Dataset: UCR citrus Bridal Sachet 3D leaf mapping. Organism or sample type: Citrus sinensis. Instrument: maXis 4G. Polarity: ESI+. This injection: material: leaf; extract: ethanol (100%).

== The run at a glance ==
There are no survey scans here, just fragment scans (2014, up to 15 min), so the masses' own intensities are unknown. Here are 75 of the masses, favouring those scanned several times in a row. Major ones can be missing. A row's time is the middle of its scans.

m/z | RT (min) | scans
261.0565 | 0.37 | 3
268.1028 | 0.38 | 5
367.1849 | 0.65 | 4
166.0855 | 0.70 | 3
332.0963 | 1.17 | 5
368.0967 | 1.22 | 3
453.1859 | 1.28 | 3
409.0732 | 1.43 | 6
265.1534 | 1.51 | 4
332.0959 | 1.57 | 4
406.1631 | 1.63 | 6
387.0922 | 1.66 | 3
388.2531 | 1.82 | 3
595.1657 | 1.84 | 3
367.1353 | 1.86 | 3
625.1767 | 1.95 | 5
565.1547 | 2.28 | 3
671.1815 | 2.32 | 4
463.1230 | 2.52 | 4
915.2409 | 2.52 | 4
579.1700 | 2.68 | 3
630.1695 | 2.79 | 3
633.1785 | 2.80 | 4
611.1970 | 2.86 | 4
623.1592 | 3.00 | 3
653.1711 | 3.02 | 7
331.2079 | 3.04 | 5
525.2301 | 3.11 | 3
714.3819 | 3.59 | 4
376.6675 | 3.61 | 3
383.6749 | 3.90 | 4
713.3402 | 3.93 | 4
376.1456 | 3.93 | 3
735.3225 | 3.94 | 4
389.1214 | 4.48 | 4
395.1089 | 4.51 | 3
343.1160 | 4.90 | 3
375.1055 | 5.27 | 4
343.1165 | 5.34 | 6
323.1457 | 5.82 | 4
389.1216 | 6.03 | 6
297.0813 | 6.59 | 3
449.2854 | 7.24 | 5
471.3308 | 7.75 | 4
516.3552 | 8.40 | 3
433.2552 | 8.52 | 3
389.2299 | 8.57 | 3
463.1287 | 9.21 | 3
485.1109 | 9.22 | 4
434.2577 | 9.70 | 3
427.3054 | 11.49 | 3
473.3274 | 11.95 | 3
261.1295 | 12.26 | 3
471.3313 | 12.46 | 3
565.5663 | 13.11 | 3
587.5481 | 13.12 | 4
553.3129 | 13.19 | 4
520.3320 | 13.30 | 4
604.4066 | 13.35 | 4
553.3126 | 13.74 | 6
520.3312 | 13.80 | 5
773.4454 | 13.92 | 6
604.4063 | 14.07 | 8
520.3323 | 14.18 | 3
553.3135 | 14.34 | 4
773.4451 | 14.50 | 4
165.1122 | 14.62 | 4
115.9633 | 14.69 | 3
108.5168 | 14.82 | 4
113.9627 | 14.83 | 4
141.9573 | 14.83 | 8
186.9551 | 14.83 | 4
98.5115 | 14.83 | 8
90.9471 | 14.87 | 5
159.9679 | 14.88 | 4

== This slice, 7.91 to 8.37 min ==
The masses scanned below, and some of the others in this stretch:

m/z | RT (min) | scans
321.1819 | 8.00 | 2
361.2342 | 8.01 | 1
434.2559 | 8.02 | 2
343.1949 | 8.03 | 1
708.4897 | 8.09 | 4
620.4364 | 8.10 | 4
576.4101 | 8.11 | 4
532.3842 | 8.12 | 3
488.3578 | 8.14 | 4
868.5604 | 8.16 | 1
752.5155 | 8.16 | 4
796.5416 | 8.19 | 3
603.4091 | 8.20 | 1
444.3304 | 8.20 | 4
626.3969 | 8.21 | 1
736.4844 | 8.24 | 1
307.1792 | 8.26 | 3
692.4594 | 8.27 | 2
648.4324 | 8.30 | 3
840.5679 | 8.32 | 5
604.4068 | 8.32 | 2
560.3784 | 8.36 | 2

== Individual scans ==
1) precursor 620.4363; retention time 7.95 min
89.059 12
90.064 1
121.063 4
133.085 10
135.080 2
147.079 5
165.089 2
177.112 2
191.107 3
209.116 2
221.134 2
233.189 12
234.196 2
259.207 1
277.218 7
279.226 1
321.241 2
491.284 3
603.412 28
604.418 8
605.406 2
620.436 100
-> Tentatively Igepal CA, CC(C)(C)CC(C)(C)c1ccc(OCCOCCOCCOCCOCCOCCOCCOCCOCCO)cc1 (C32H58O10, [M+NH4]+). (p = 0.57). Class: Benzene and substituted derivatives.
Peak assignments: 620.436 C32H62NO10+ (precursor) | 603.412 C32H59O10+ | 491.284 C24H43O10+ | 321.241 C20H33O3+ | 259.207 C18H27O+ | 233.189 C16H25O+ | 221.134 C17H17+ | 209.116 C12H17O3+ | 191.107 C12H15O2+ | 177.112 C8H17O4+ | 165.089 C10H13O2+ | 147.079 C10H11O+ | 135.080 C9H11O+ | 133.085 C6H13O3+ | 121.063 C8H9O+ | 89.059 C4H9O2+
Chance of each structure for C32H58O10 [M+NH4]+: Igepal CA, CC(C)(C)CC(C)(C)c1ccc(OCCOCCOCCOCCOCCOCCOCCOCCOCCO)cc1, p=57% | CCCCCCCCc1ccc(OCCOCCOCCOCCOCCOCCOCCOCCOCCO)cc1, p=13% | not listed, p=30%

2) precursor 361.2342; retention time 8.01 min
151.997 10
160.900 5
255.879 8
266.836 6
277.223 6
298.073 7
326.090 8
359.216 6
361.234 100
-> Best ion formula, uncertain: C20H34NaO4+. A better scan would help confirm this.

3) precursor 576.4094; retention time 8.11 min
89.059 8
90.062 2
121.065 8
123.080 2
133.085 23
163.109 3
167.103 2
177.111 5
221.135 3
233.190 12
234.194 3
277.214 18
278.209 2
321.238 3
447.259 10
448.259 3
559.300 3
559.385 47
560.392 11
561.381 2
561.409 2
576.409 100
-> Tentatively Anapoe-X-114, CC(C)(C)CC(C)(C)c1ccc(OCCOCCOCCOCCOCCOCCOCCOCCO)cc1 (C30H54O9, [M+NH4]+). (p = 0.56). Class: Benzene and substituted derivatives.
Peak assignments: 576.409 C30H58NO9+ (precursor) | 559.385 C30H55O9+ | 447.259 C22H39O9+ | 278.209 C17H28NO2+ | 277.214 C18H29O2+ | 233.190 C16H25O+ | 221.135 C10H21O5+ | 177.111 C8H17O4+ | 133.085 C6H13O3+ | 123.080 C8H11O+ | 121.065 C8H9O+ | 89.059 C4H9O2+
Chance of each structure for C30H54O9 [M+NH4]+: Anapoe-X-114, CC(C)(C)CC(C)(C)c1ccc(OCCOCCOCCOCCOCCOCCOCCOCCO)cc1, p=56% | CCCCCCCCc1ccc(OCCOCCOCCOCCOCCOCCOCCOCCO)cc1, p=4% | not listed, p=40%

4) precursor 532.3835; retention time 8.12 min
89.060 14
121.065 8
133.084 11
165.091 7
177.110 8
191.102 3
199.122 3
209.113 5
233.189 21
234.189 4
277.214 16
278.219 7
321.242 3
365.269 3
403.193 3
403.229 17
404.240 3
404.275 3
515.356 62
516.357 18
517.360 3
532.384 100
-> [M+NH4]+ of C28H50O8, probably CC(C)(C)CC(C)(C)c1ccc(OCCOCCOCCOCCOCCOCCOCCO)cc1. (p = 0.75).
Peak assignments: 532.384 C28H54NO8+ (precursor) | 515.356 C28H51O8+ | 403.229 C20H35O8+ (*c1ccc(OCCOCCOCCOCCOCCOCCOCCO)cc1) | 277.214 C18H29O2+ (*CCOCCOc1ccc(C(C)(C)CC(C)(C)C)cc1) | 233.189 C16H25O+ (*CCOc1ccc(C(C)(C)CC(C)(C)C)cc1) | 165.091 C10H13O2+ | 121.065 C8H9O+
Chance of each structure for C28H50O8 [M+NH4]+: CC(C)(C)CC(C)(C)c1ccc(OCCOCCOCCOCCOCCOCCOCCO)cc1, p=75% | CCCCCC(C)(C)c1ccc(OCCOCCOCCOCCOCCOCCOCCO)cc1, p=4% | not listed, p=21%

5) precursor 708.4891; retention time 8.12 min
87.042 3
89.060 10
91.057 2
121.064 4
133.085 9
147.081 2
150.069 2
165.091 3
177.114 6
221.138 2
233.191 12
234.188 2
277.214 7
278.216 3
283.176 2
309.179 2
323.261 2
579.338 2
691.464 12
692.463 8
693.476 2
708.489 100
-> Best ion formula, uncertain: C36H70NO12+. (p = 0.59).
Peak assignments: 708.489 C36H70NO12+ (precursor) | 691.464 C36H67O12+ | 579.338 C28H51O12+ | 277.214 C18H29O2+ | 233.191 C16H25O+ | 221.138 C10H21O5+ | 165.091 C10H13O2+ | 147.081 C10H11O+ | 133.085 C6H13O3+ | 121.064 C8H9O+ | 89.060 C4H9O2+
Chance of each structure for C36H66O12 [M+NH4]+: Octoxynol-11, CC(C)(C)CC(C)(C)c1ccc(OCCOCCOCCOCCOCCOCCOCCOCCOCCOCCOCCO)cc1, p=5% | CCCCCCCCc1ccc(OCCOCCOCCOCCOCCOCCOCCOCCOCCOCCOCCO)cc1, p=5% | not listed, p=90%

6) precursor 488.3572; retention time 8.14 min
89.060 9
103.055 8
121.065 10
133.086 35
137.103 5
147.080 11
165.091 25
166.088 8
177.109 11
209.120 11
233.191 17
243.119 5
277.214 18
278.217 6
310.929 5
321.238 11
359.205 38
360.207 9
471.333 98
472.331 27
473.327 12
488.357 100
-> [M+NH4]+ of C26H46O7, probably CC(C)(C)CC(C)(C)c1ccc(OCCOCCOCCOCCOCCOCCO)cc1. (p = 0.75). Class: Benzene and substituted derivatives.
Peak assignments: 488.357 C26H50NO7+ (precursor) | 471.333 C26H47O7+ | 359.205 C18H31O7+ (*c1ccc(OCCOCCOCCOCCOCCOCCO)cc1) | 233.191 C16H25O+ (*CCOc1ccc(C(C)(C)CC(C)(C)C)cc1) | 165.091 C10H13O2+ | 147.080 C10H11O+ | 121.065 C8H9O+ | 103.055 C8H7+
Chance of each structure for C26H46O7 [M+NH4]+: CC(C)(C)CC(C)(C)c1ccc(OCCOCCOCCOCCOCCOCCO)cc1, p=75% | not listed, p=25%

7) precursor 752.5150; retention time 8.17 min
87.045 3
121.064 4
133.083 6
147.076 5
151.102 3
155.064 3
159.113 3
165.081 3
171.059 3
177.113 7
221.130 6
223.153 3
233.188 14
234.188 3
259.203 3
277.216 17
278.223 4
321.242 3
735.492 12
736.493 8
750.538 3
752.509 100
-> Best ion formula, uncertain: C38H74NO13+. (p = 0.76).
Peak assignments: 752.509 C38H74NO13+ (precursor) | 735.492 C38H71O13+ | 321.242 C20H33O3+ | 277.216 C18H29O2+ | 259.203 C18H27O+ | 233.188 C16H25O+ | 223.153 C10H23O5+ | 221.130 C17H17+ | 177.113 C8H17O4+ | 121.064 C8H9O+ | 87.045 C4H7O2+

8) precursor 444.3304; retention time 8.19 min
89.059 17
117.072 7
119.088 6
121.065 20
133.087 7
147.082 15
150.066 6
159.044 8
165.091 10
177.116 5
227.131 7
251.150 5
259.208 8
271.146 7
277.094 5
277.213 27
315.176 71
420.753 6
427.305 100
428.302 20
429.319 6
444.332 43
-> [M+NH4]+ of C24H42O6, probably CC(C)(C)CC(C)(C)c1ccc(OCCOCCOCCOCCOCCO)cc1. (p = 0.72). Class: Benzene and substituted derivatives. A better scan would help confirm this.
Peak assignments: 444.332 C24H46NO6+ (precursor) | 428.302 C23H42NO6+ | 427.305 C24H43O6+ | 165.091 C10H13O2+ | 159.044 C10H7O2+ | 121.065 C8H9O+
Chance of each structure for C24H42O6 [M+NH4]+: CC(C)(C)CC(C)(C)c1ccc(OCCOCCOCCOCCOCCO)cc1, p=72% | not listed, p=28%

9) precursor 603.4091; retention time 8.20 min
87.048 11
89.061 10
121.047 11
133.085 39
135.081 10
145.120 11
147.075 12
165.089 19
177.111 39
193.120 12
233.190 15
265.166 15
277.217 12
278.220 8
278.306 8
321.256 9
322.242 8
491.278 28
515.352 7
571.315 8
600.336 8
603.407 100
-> Best ion formula, uncertain: C32H59O10+. A better scan would help confirm this.

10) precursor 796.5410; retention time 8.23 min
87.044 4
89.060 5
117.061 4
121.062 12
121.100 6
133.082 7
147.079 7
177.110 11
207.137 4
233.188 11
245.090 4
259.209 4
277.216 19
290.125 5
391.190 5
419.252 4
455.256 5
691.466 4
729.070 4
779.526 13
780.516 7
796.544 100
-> Best ion formula, uncertain: C40H78NO14+. A better scan would help confirm this. (p = 0.80).
Peak assignments: 796.544 C40H78NO14+ (precursor) | 691.466 C36H67O12+ | 391.190 C25H27O4+ | 290.125 C12H20NO7+ | 277.216 C18H29O2+ | 233.188 C16H25O+ | 207.137 C13H19O2+ | 177.110 C8H17O4+ | 147.079 C10H11O+ | 121.100 C9H13+ | 89.060 C4H9O2+ | 87.044 C4H7O2+
Chance of each structure for C40H74O14 [M+NH4]+: Triton X-100.13, CC(C)(C)CC(C)(C)c1ccc(OCCOCCOCCOCCOCCOCCOCCOCCOCCOCCOCCOCCOCCO)cc1, p=13% | CCCCCCCCc1ccc(OCCOCCOCCOCCOCCOCCOCCOCCOCCOCCOCCOCCOCCO)cc1, p=7% | not listed, p=80%

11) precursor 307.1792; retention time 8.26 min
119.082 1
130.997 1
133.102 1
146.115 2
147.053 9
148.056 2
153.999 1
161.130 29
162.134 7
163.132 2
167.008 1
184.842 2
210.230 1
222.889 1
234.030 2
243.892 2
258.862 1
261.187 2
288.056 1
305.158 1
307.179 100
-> The ion is C20H23N2O+. A better scan would help confirm this.

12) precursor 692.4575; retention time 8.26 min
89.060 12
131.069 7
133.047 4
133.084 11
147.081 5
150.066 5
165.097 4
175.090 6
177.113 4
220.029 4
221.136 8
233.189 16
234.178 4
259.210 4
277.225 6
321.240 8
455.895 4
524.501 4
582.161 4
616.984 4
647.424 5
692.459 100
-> Best ion formula, uncertain: C35H66NO12+. The call may need more than this one scan. (p = 0.70).
Peak assignments: 692.459 C35H66NO12+ (precursor) | 321.240 C20H33O3+ | 233.189 C16H25O+ | 221.136 C10H21O5+ | 177.113 C8H17O4+ | 147.081 C10H11O+ | 133.084 C6H13O3+ | 131.069 C6H11O3+ | 89.060 C4H9O2+

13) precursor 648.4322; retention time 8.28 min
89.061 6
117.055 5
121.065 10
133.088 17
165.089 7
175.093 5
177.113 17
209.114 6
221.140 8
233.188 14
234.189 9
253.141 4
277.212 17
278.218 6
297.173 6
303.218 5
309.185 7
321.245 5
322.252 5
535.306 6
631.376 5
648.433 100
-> Best ion formula, uncertain: C33H62NO11+. The call may need more than this one scan. (p = 0.79).
Peak assignments: 648.433 C33H62NO11+ (precursor) | 535.306 C26H47O11+ | 322.252 C23H32N+ | 309.185 C21H25O2+ | 277.212 C18H29O2+ | 253.141 C14H21O4+ | 233.188 C16H25O+ | 165.089 C10H13O2+ | 121.065 C8H9O+ | 117.055 C5H9O3+

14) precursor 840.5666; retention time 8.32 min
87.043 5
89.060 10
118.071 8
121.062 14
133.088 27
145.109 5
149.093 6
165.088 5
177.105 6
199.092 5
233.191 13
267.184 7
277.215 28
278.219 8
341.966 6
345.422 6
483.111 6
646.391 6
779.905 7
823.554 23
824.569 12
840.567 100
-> Best ion formula, uncertain: C42H82NO15+. A better scan would help confirm this.

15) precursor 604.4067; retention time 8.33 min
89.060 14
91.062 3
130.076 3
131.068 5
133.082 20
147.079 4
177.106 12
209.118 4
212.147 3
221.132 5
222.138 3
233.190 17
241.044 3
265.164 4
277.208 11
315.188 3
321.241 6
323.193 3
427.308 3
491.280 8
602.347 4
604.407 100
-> Best ion formula, uncertain: C28H62NO10S+. The call may need more than this one scan. (p = 0.63).
Peak assignments: 604.407 C28H62NO10S+ (precursor) | 321.241 C20H33O3+ | 265.164 C12H25O6+ | 233.190 C16H25O+ | 221.132 C17H17+ | 212.147 C12H22NS+ | 147.079 C10H11O+ | 89.060 C4H9O2+

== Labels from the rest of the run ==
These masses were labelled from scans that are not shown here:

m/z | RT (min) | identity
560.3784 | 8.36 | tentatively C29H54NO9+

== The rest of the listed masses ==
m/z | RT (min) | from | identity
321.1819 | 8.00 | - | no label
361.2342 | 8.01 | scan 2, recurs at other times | tentatively C20H34NaO4+ (perhaps background, or a peak's tail)
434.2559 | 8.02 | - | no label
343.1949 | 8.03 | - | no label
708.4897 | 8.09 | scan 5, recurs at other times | tentatively C36H70NO12+ (perhaps background, or a peak's tail)
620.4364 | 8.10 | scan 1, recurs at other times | tentatively Igepal CA, C32H58O10 [M+NH4]+, usually a lab contaminant (perhaps background, or a peak's tail)
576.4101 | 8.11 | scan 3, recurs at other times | tentatively Anapoe-X-114, C30H54O9 [M+NH4]+, usually a lab contaminant (perhaps background, or a peak's tail)
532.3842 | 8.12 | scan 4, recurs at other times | likely CC(C)(C)CC(C)(C)c1ccc(OCCOCCOCCOCCOCCOCCOCCO)cc1, C28H50O8 [M+NH4]+, usually a lab contaminant (perhaps background, or a peak's tail)
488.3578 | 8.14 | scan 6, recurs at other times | likely CC(C)(C)CC(C)(C)c1ccc(OCCOCCOCCOCCOCCOCCO)cc1, C26H46O7 [M+NH4]+, usually a lab contaminant (perhaps background, or a peak's tail)
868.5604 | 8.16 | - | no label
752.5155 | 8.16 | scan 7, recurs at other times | tentatively C38H74NO13+ (perhaps background, or a peak's tail)
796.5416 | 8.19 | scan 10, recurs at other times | tentatively C40H78NO14+ (perhaps background, or a peak's tail)
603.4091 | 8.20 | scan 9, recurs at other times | tentatively C32H59O10+ (perhaps background, or a peak's tail)
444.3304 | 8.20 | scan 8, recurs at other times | likely CC(C)(C)CC(C)(C)c1ccc(OCCOCCOCCOCCOCCO)cc1, C24H42O6 [M+NH4]+, usually a lab contaminant (perhaps background, or a peak's tail)
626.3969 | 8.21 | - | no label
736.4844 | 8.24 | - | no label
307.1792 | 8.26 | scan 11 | probably C20H23N2O+
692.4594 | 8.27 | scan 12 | tentatively C35H66NO12+
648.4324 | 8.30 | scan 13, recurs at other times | tentatively C33H62NO11+ (perhaps background, or a peak's tail)
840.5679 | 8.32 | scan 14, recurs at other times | tentatively C42H82NO15+ (perhaps background, or a peak's tail)
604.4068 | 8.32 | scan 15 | tentatively C28H62NO10S+